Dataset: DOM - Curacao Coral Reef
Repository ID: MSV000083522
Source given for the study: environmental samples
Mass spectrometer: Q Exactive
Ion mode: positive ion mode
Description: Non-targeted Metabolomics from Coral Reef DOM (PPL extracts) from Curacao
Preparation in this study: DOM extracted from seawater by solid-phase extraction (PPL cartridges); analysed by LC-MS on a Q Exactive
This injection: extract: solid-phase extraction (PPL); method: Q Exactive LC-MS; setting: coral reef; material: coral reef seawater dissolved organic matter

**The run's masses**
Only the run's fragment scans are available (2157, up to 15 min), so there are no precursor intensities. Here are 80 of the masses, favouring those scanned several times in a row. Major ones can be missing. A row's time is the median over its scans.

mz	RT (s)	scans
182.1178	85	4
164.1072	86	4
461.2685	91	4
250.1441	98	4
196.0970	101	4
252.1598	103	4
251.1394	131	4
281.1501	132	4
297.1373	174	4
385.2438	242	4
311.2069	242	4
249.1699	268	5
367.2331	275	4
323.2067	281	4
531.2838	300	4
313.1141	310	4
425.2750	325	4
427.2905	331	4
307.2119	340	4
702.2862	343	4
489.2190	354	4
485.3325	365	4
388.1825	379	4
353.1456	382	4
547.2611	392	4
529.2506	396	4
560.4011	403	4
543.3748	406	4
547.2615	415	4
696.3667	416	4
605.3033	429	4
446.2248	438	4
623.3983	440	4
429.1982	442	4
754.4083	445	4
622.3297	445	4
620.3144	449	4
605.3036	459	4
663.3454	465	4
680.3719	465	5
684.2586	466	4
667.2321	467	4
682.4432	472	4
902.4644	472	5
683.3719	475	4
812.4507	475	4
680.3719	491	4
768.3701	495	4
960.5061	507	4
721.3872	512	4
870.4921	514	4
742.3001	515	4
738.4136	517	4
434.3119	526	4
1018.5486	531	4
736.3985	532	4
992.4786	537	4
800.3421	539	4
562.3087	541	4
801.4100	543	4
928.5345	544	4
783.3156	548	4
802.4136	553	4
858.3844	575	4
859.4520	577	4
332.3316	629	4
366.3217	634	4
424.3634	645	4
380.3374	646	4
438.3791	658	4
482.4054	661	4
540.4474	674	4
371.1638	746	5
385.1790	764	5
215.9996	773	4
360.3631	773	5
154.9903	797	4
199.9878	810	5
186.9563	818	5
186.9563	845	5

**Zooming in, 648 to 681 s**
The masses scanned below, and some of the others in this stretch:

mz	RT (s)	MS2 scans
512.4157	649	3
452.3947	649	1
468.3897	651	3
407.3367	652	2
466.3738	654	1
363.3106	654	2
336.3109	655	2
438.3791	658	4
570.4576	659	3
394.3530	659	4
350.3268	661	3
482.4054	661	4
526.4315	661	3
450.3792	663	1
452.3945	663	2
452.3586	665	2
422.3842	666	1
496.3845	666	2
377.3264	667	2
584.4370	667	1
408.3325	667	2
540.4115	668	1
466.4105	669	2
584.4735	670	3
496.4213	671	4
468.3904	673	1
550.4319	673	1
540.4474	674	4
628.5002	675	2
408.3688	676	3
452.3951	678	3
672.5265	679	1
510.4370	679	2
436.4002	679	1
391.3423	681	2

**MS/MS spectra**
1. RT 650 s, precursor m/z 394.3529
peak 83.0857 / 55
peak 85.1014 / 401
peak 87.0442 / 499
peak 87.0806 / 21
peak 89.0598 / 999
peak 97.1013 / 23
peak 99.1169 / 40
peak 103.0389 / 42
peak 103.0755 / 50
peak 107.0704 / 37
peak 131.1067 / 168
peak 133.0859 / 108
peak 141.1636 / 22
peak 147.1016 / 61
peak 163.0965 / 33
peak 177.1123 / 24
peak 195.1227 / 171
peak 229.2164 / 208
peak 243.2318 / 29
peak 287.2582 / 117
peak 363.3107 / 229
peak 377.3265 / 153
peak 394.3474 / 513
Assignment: Losses from the precursor: NH3 to 377.3265, CH5N to 363.3107. Fragments with one fitting formula: 147.1016 C7H15O3+, 133.0859 C6H13O3+, 131.1067 C7H15O2+, 103.0755 C5H11O2+, 89.0598 C4H9O2+, 87.0442 C4H7O2+, 85.1014 C6H13+, 83.0857 C6H11+.

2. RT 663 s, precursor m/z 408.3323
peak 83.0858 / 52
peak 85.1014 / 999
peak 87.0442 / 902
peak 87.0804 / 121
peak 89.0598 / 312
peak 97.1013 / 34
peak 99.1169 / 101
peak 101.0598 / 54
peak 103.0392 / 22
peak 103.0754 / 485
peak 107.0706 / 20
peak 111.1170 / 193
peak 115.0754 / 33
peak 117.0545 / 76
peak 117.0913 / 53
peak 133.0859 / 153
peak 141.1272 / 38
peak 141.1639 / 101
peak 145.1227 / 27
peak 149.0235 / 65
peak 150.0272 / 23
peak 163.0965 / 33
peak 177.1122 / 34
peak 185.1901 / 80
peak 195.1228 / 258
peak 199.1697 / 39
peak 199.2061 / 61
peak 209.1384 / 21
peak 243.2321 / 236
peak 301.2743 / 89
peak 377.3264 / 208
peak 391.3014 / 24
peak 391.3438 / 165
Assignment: C21H46NO6+; most likely C21H42O6 as [M+NH4]+. No structure assigned.
Peak assignments: m/z 83.0858 C6H11+; m/z 85.1014 C6H13+; m/z 87.0442 C4H7O2+; m/z 87.0804 C5H11O+; m/z 99.1169 C7H15+; m/z 101.0598 C5H9O2+; m/z 103.0754 C5H11O2+; m/z 111.1170 C8H15+; m/z 117.0545 C5H9O3+; m/z 117.0913 C6H13O2+; m/z 141.1639 C10H21+; m/z 185.1901 C12H25O+; m/z 195.1228 C8H19O5+; m/z 199.2061 C13H27O+; m/z 243.2321 C15H31O2+; m/z 301.2743 C18H37O3+

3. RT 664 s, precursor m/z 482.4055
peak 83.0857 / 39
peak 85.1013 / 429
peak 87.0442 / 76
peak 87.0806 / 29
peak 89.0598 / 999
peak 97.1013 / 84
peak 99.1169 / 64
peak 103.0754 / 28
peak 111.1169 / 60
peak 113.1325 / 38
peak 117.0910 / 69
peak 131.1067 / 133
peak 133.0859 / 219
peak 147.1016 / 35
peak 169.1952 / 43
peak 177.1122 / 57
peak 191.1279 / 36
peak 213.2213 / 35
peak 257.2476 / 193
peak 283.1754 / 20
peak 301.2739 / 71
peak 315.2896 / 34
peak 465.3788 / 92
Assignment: C25H56NO7+; most likely C25H52O7 as [M+NH4]+. No structure assigned. Likely class: Organooxygen compounds.
Peak assignments: m/z 85.1013 C6H13+; m/z 87.0442 C4H7O2+; m/z 97.1013 C7H13+; m/z 99.1169 C7H15+; m/z 111.1169 C8H15+; m/z 117.0910 C6H13O2+; m/z 131.1067 C7H15O2+; m/z 169.1952 C12H25+; m/z 257.2476 C16H33O2+; m/z 465.3788 C25H53O7+ (NH3 lost)

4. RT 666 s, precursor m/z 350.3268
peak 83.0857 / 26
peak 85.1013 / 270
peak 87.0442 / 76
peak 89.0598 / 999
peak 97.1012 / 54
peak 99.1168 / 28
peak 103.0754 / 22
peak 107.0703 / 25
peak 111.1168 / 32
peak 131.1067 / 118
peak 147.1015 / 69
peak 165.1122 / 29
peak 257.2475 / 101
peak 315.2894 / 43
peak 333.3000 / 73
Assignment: C19H44NO4+; most likely C19H40O4 as [M+NH4]+. No structure assigned. Likely class: Organooxygen compounds.
Ranked candidates for C19H40O4 [M+NH4]+: 2-[2-(2-tridecoxyethoxy)ethoxy]ethanol, CCCCCCCCCCCCCOCCOCCOCCO: 0.46; 2-[2-[2-(11-methyldodecoxy)ethoxy]ethoxy]ethanol, CC(C)CCCCCCCCCCOCCOCCOCCO: 0.05; CCCCCCCCCCCCOCCCOCCOCCO (in silico): 0.03; other: 0.46
Peak assignments: m/z 85.1013 C6H13+; m/z 87.0442 C4H7O2+; m/z 97.1012 C7H13+; m/z 131.1067 C7H15O2+; m/z 147.1015 C7H15O3+; m/z 257.2475 C16H33O2+; m/z 315.2894 C19H39O3+ (H2O + NH3 lost); m/z 333.3000 C19H41O4+ (NH3 lost)

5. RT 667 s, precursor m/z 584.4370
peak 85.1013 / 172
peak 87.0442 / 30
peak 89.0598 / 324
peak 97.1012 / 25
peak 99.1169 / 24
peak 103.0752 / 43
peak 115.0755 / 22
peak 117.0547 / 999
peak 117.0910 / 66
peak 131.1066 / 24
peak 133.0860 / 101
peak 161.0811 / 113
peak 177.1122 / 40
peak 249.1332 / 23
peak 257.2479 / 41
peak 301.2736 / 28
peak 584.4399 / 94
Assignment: Tentatively CCCCCCCCCCCCOCCOCCOCCOCCOCCOCCOCCOCC(=O)OC or a related isomer (C29H58O10, [M+NH4]+).
Peak assignments: m/z 85.1013 C6H13+; m/z 89.0598 C4H9O2+; m/z 103.0752 C5H11O2+; m/z 117.0547 C5H9O3+; m/z 117.0910 C6H13O2+; m/z 133.0860 C6H13O3+; m/z 161.0811 C7H13O4+; m/z 177.1122 C8H17O4+; m/z 257.2479 C16H33O2+; m/z 584.4399 precursor

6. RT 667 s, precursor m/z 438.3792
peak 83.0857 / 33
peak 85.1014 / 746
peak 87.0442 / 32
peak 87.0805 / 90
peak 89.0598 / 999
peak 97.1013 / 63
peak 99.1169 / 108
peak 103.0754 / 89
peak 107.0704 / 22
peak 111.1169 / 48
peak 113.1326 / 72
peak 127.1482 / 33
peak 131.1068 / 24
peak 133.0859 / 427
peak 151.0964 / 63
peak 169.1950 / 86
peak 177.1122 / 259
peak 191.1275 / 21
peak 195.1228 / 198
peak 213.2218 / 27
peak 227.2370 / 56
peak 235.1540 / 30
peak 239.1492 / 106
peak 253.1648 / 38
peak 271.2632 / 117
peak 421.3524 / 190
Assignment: C23H52NO6+; most likely C23H48O6 as [M+NH4]+. No structure assigned.
Peak assignments: m/z 85.1014 C6H13+; m/z 87.0805 C5H11O+; m/z 97.1013 C7H13+; m/z 99.1169 C7H15+; m/z 103.0754 C5H11O2+; m/z 111.1169 C8H15+; m/z 113.1326 C8H17+; m/z 151.0964 C6H15O4+; m/z 169.1950 C12H25+; m/z 195.1228 C8H19O5+; m/z 227.2370 C15H31O+; m/z 239.1492 C10H23O6+; m/z 421.3524 C23H49O6+ (NH3 lost)

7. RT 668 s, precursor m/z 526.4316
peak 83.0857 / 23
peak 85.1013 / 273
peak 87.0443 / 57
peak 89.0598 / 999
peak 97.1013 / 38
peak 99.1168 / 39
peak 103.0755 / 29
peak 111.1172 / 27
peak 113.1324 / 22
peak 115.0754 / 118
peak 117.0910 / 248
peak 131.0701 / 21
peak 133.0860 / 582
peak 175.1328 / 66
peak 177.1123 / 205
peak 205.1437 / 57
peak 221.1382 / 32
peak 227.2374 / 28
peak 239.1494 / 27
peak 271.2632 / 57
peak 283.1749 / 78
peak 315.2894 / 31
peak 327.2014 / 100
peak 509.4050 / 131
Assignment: C27H60NO8+; most likely C27H56O8 as [M+NH4]+. No structure assigned. Likely class: Organooxygen compounds.
Ranked candidates for C27H56O8 [M+NH4]+: CCCCCCCCCCCCCOCCOCCOCCOCCOCCOCCOCCO: 0.19; CCCCCCCCCCCC(C)OCCOCCOCCOCCOCCOCCOCCO (in silico): 0.10; other: 0.71
Peak assignments: m/z 85.1013 C6H13+; m/z 87.0443 C4H7O2+; m/z 115.0754 C6H11O2+; m/z 117.0910 C6H13O2+; m/z 175.1328 C9H19O3+; m/z 205.1437 C10H21O4+; m/z 271.2632 C17H35O2+; m/z 283.1749 C12H27O7+; m/z 327.2014 C14H31O8+; m/z 509.4050 C27H57O8+ (NH3 lost)

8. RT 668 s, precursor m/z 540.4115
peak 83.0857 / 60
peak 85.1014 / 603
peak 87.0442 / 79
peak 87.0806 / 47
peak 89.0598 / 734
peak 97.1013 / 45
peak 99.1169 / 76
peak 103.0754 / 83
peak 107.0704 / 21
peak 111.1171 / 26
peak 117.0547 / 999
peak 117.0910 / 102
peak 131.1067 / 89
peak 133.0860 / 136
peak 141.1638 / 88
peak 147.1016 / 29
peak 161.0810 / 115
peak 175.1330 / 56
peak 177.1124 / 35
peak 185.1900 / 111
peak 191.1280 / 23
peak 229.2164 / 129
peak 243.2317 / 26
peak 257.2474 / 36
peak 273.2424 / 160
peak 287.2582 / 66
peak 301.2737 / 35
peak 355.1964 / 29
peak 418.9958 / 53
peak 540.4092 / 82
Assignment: Tentatively CCCCCCCCCCCCOCCOCCOCCOCCOCCOCCOCC(=O)OC or a related isomer (C27H54O9, [M+NH4]+).
Ranked candidates for C27H54O9 [M+NH4]+: CCCCCCCCCCCCOCCOCCOCCOCCOCCOCCOCC(=O)OC: 0.41; CCCCCCCCCCOCCOCCOCCOCCOCCOCCOCCC(=O)OCC: 0.04; other: 0.55
Peak assignments: m/z 83.0857 C6H11+; m/z 85.1014 C6H13+; m/z 87.0442 C4H7O2+; m/z 87.0806 C5H11O+; m/z 89.0598 C4H9O2+; m/z 97.1013 C7H13+; m/z 99.1169 C7H15+; m/z 103.0754 C5H11O2+; m/z 117.0547 C5H9O3+; m/z 117.0910 C6H13O2+; m/z 131.1067 C7H15O2+; m/z 133.0860 C6H13O3+; m/z 141.1638 C10H21+; m/z 161.0810 C7H13O4+; m/z 175.1330 C9H19O3+; m/z 185.1900 C12H25O+; m/z 229.2164 C14H29O2+; m/z 273.2424 C16H33O3+; m/z 287.2582 C17H35O3+; m/z 540.4092 precursor

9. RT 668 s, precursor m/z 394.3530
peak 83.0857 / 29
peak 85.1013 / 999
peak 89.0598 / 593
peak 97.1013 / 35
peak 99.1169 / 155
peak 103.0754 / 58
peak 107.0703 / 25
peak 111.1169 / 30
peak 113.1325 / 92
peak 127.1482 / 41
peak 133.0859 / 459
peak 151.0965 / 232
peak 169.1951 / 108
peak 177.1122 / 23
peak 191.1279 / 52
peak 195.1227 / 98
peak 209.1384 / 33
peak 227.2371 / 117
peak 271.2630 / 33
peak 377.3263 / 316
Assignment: C21H48NO5+; most likely C21H44O5 as [M+NH4]+. No structure assigned.
Ranked candidates for C21H44O5 [M+NH4]+: 2-[2-[2-(2-tridecoxyethoxy)ethoxy]ethoxy]ethanol, CCCCCCCCCCCCCOCCOCCOCCOCCO: 0.27; CCCCCCCCCCCCOCCCOCCOCCOCCO (in silico): 0.04; other: 0.69
Peak assignments: m/z 85.1013 C6H13+; m/z 99.1169 C7H15+; m/z 103.0754 C5H11O2+; m/z 113.1325 C8H17+; m/z 127.1482 C9H19+; m/z 151.0965 C6H15O4+; m/z 169.1951 C12H25+; m/z 191.1279 C9H19O4+; m/z 195.1227 C8H19O5+; m/z 377.3263 C21H45O5+ (NH3 lost)

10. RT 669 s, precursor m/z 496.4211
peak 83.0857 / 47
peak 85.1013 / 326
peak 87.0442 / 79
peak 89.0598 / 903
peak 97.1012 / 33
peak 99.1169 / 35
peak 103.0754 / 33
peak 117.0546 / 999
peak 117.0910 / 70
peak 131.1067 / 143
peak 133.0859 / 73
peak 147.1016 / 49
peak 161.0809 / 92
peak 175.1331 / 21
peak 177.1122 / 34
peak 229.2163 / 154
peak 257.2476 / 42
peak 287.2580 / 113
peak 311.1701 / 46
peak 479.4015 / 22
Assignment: C26H58NO7+; most likely C26H54O7 as [M+NH4]+. No structure assigned.
Ranked candidates for C26H54O7 [M+NH4]+: 3,6,9,12,15,18-Hexaoxadotriacontan-1-ol, CCCCCCCCCCCCCCOCCOCCOCCOCCOCCOCCO: 0.11; CCCCCCCCCCCCCOCCOCCOCCOCCOCCOCCOC: 0.05; other: 0.84
Peak assignments: m/z 83.0857 C6H11+; m/z 85.1013 C6H13+; m/z 87.0442 C4H7O2+; m/z 117.0546 C5H9O3+; m/z 117.0910 C6H13O2+; m/z 131.1067 C7H15O2+; m/z 147.1016 C7H15O3+; m/z 161.0809 C7H13O4+; m/z 229.2163 C14H29O2+; m/z 257.2476 C16H33O2+

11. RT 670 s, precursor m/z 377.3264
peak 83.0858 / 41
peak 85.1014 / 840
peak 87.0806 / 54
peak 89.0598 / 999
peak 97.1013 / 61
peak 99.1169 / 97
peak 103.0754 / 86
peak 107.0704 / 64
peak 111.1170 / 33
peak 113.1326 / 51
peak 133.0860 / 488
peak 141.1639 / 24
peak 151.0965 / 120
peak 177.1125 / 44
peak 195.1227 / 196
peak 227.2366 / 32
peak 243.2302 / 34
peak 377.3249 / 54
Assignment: Ion formula C21H45O5+; adduct and structure open. Likely class: Organooxygen compounds.
Peak assignments: m/z 83.0858 C6H11+; m/z 85.1014 C6H13+; m/z 87.0806 C5H11O+; m/z 97.1013 C7H13+; m/z 99.1169 C7H15+; m/z 103.0754 C5H11O2+; m/z 107.0704 C4H11O3+; m/z 113.1326 C8H17+; m/z 151.0965 C6H15O4+; m/z 195.1227 C8H19O5+; m/z 377.3249 precursor

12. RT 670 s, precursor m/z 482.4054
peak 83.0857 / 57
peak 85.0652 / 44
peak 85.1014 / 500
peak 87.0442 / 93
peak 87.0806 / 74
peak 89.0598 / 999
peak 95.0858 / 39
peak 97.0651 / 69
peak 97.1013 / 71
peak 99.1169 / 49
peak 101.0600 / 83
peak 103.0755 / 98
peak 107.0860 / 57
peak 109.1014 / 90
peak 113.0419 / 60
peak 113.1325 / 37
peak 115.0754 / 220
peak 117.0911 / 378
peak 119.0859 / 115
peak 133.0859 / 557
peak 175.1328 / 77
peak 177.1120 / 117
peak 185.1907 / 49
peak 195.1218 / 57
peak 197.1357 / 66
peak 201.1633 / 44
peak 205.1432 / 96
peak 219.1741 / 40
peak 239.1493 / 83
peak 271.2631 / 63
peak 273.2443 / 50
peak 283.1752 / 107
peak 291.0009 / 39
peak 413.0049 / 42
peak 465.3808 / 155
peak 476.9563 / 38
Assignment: C25H56NO7+; most likely C25H52O7 as [M+NH4]+. No structure assigned.
Peak assignments: m/z 83.0857 C6H11+; m/z 85.0652 C5H9O+; m/z 85.1014 C6H13+; m/z 87.0442 C4H7O2+; m/z 87.0806 C5H11O+; m/z 97.0651 C6H9O+; m/z 97.1013 C7H13+; m/z 99.1169 C7H15+; m/z 101.0600 C5H9O2+; m/z 103.0755 C5H11O2+; m/z 107.0860 C8H11+; m/z 109.1014 C8H13+; m/z 115.0754 C6H11O2+; m/z 117.0911 C6H13O2+; m/z 119.0859 C9H11+; m/z 175.1328 C9H19O3+; m/z 185.1907 C12H25O+; m/z 201.1633 C15H21+; m/z 205.1432 C10H21O4+; m/z 219.1741 C15H23O+; m/z 239.1493 C10H23O6+; m/z 283.1752 C12H27O7+

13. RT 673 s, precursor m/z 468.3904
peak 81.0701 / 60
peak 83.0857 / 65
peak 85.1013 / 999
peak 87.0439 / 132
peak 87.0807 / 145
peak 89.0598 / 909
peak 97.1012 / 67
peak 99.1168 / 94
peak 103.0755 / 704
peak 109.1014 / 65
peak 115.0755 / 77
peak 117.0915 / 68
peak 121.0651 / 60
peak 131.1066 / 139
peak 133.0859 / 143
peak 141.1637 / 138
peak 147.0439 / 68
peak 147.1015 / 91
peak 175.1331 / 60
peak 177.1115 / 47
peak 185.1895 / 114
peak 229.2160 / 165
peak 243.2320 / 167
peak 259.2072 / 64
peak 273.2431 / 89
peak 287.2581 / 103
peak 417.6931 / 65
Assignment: C24H54NO7+; most likely C24H50O7 as [M+NH4]+. No structure assigned.
Peak assignments: m/z 81.0701 C6H9+; m/z 83.0857 C6H11+; m/z 85.1013 C6H13+; m/z 87.0439 C4H7O2+; m/z 87.0807 C5H11O+; m/z 97.1012 C7H13+; m/z 99.1168 C7H15+; m/z 103.0755 C5H11O2+; m/z 109.1014 C8H13+; m/z 115.0755 C6H11O2+; m/z 117.0915 C6H13O2+; m/z 121.0651 C8H9O+; m/z 131.1066 C7H15O2+; m/z 141.1637 C10H21+; m/z 147.1015 C7H15O3+; m/z 175.1331 C9H19O3+; m/z 185.1895 C12H25O+; m/z 229.2160 C14H29O2+; m/z 243.2320 C15H31O2+

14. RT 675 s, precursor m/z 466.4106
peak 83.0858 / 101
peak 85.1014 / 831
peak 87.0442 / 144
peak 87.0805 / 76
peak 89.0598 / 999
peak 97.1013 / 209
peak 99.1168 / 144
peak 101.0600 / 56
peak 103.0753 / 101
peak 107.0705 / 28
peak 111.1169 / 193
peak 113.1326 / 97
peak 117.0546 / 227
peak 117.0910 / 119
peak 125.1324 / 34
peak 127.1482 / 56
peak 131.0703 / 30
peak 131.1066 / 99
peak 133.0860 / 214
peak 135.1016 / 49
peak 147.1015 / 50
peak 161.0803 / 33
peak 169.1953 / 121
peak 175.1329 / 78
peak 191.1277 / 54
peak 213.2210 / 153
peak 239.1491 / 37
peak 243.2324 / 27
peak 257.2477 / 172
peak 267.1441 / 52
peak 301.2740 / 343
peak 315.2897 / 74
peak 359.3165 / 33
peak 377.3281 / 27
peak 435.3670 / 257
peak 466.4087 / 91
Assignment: C25H56NO6+; most likely C25H52O6 as [M+NH4]+. No structure assigned. This scan alone may not settle the call.
Ranked candidates for C25H52O6 [M+NH4]+: CCCCCCCCCCCCOCCOCCOCC(C)OCC(C)OCC(C)O (in silico): 0.09; CCCCCCCCCCCCOCC(C)OCC(C)OCC(C)OCCOCCO: 0.05; other: 0.86
Peak assignments: m/z 83.0858 C6H11+; m/z 85.1014 C6H13+; m/z 87.0442 C4H7O2+; m/z 87.0805 C5H11O+; m/z 97.1013 C7H13+; m/z 99.1168 C7H15+; m/z 101.0600 C5H9O2+; m/z 103.0753 C5H11O2+; m/z 111.1169 C8H15+; m/z 113.1326 C8H17+; m/z 117.0546 C5H9O3+; m/z 117.0910 C6H13O2+; m/z 127.1482 C9H19+; m/z 131.1066 C7H15O2+; m/z 135.1016 C6H15O3+; m/z 147.1015 C7H15O3+; m/z 169.1953 C12H25+; m/z 175.1329 C9H19O3+; m/z 191.1277 C9H19O4+; m/z 213.2210 C14H29O+; m/z 435.3670 C24H51O6+ (CH5N lost); m/z 466.4087 precursor

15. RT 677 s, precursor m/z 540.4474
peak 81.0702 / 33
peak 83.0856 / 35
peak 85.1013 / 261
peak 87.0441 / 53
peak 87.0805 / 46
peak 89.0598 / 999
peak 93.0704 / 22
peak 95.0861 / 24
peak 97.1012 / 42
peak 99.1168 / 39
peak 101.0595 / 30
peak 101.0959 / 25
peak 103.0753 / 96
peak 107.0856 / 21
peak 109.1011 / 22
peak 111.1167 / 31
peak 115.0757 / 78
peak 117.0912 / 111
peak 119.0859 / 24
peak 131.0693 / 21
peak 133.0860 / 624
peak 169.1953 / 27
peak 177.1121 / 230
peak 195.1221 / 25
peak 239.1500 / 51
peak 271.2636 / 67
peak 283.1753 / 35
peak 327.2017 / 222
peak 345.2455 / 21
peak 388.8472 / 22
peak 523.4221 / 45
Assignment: C28H62NO8+; most likely C28H58O8 as [M+NH4]+. No structure assigned. Likely class: Organooxygen compounds.
Ranked candidates for C28H58O8 [M+NH4]+: CCCCCCCCCCCCCCOCCOCCOCCOCCOCCOCCOCCO: 0.52; other: 0.48
Peak assignments: m/z 85.1013 C6H13+; m/z 87.0441 C4H7O2+; m/z 87.0805 C5H11O+; m/z 97.1012 C7H13+; m/z 103.0753 C5H11O2+; m/z 115.0757 C6H11O2+; m/z 117.0912 C6H13O2+; m/z 239.1500 C10H23O6+; m/z 271.2636 C17H35O2+; m/z 327.2017 C14H31O8+; m/z 523.4221 C28H59O8+ (NH3 lost)

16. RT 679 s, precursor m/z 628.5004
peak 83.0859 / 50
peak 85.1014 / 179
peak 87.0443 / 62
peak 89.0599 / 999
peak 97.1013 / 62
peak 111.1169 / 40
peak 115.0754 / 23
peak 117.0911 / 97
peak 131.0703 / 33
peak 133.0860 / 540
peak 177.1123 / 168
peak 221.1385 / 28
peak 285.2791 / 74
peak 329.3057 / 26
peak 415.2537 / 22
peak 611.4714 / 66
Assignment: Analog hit: Polidocanol | CCCCCCCCCCCCOCCOCCOCCOCCOCCOCCOCCOCCOCCO | [M+NH4]+ | delta +28.0313 | +C2H4. Likely C32H66O10, observed as [M+NH4]+. Suggests C2H4 more (chain two carbons longer, or two methyls).
Peak assignments: m/z 83.0859 C6H11+; m/z 85.1014 C6H13+; m/z 87.0443 C4H7O2+; m/z 89.0599 C4H9O2+; m/z 97.1013 C7H13+; m/z 111.1169 C8H15+; m/z 115.0754 C6H11O2+; m/z 117.0911 C6H13O2+; m/z 131.0703 C6H11O3+; m/z 133.0860 C6H13O3+; m/z 177.1123 C8H17O4+; m/z 221.1385 C10H21O5+; m/z 285.2791 C18H37O2+; m/z 329.3057 C20H41O3+; m/z 415.2537 C18H39O10+; m/z 611.4714 C32H67O10+ (NH3 lost)

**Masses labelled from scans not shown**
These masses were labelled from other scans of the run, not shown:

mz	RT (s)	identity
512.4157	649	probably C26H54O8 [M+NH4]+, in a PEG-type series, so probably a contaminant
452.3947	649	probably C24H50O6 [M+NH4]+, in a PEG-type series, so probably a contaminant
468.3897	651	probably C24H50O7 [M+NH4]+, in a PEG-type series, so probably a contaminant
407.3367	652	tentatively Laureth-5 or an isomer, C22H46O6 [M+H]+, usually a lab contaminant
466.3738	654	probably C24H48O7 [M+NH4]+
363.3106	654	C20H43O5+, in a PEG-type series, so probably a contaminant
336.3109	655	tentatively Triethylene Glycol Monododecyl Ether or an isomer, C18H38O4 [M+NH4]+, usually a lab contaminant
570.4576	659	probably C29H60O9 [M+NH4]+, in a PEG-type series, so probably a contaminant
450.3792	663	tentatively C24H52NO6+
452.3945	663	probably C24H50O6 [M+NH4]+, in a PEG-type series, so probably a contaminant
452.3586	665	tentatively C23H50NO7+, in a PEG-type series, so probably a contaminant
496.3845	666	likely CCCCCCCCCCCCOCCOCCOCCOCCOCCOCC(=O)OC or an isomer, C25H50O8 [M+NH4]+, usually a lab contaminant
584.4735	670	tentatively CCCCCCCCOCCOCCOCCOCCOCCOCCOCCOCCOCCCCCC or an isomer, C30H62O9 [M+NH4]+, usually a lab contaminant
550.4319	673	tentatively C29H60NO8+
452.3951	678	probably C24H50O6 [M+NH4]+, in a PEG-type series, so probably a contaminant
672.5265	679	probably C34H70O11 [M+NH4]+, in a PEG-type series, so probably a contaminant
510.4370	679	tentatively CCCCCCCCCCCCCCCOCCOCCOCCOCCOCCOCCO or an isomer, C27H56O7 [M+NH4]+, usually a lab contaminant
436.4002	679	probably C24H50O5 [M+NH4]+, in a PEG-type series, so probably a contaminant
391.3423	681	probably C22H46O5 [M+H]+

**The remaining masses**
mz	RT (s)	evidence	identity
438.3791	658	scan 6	probably C23H48O6 [M+NH4]+, in a PEG-type series, so probably a contaminant
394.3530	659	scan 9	probably C21H44O5 [M+NH4]+, in a PEG-type series, so probably a contaminant
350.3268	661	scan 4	probably C19H40O4 [M+NH4]+, in a PEG-type series, so probably a contaminant
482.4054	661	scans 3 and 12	probably C25H52O7 [M+NH4]+, in a PEG-type series, so probably a contaminant
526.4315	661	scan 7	probably C27H56O8 [M+NH4]+, in a PEG-type series, so probably a contaminant
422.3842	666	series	probably an ethoxylated polymer, one of a series with steps of C2H4O
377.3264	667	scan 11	C21H45O5+
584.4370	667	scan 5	tentatively CCCCCCCCCCCCOCCOCCOCCOCCOCCOCCOCCOCC(=O)OC or an isomer, C29H58O10 [M+NH4]+, usually a lab contaminant
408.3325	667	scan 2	probably C21H42O6 [M+NH4]+, in a PEG-type series, so probably a contaminant
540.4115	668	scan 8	tentatively CCCCCCCCCCCCOCCOCCOCCOCCOCCOCCOCC(=O)OC or an isomer, C27H54O9 [M+NH4]+, usually a lab contaminant
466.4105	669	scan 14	probably C25H52O6 [M+NH4]+, in a PEG-type series, so probably a contaminant
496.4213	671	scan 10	probably C26H54O7 [M+NH4]+, in a PEG-type series, so probably a contaminant
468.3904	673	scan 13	probably C24H50O7 [M+NH4]+, in a PEG-type series, so probably a contaminant
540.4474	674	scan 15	probably C28H58O8 [M+NH4]+, in a PEG-type series, so probably a contaminant
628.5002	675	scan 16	probably C32H66O10 [M+NH4]+, in a PEG-type series, so probably a contaminant
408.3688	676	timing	probably [M+NH4]+ of the molecule that gives 391.3423 (C22H46O5)

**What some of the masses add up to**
- At 681 s, 2 masses probably come from one molecule, C22H46O5: 391.3423 [M+H]+ and 408.3688 [M+NH4]+.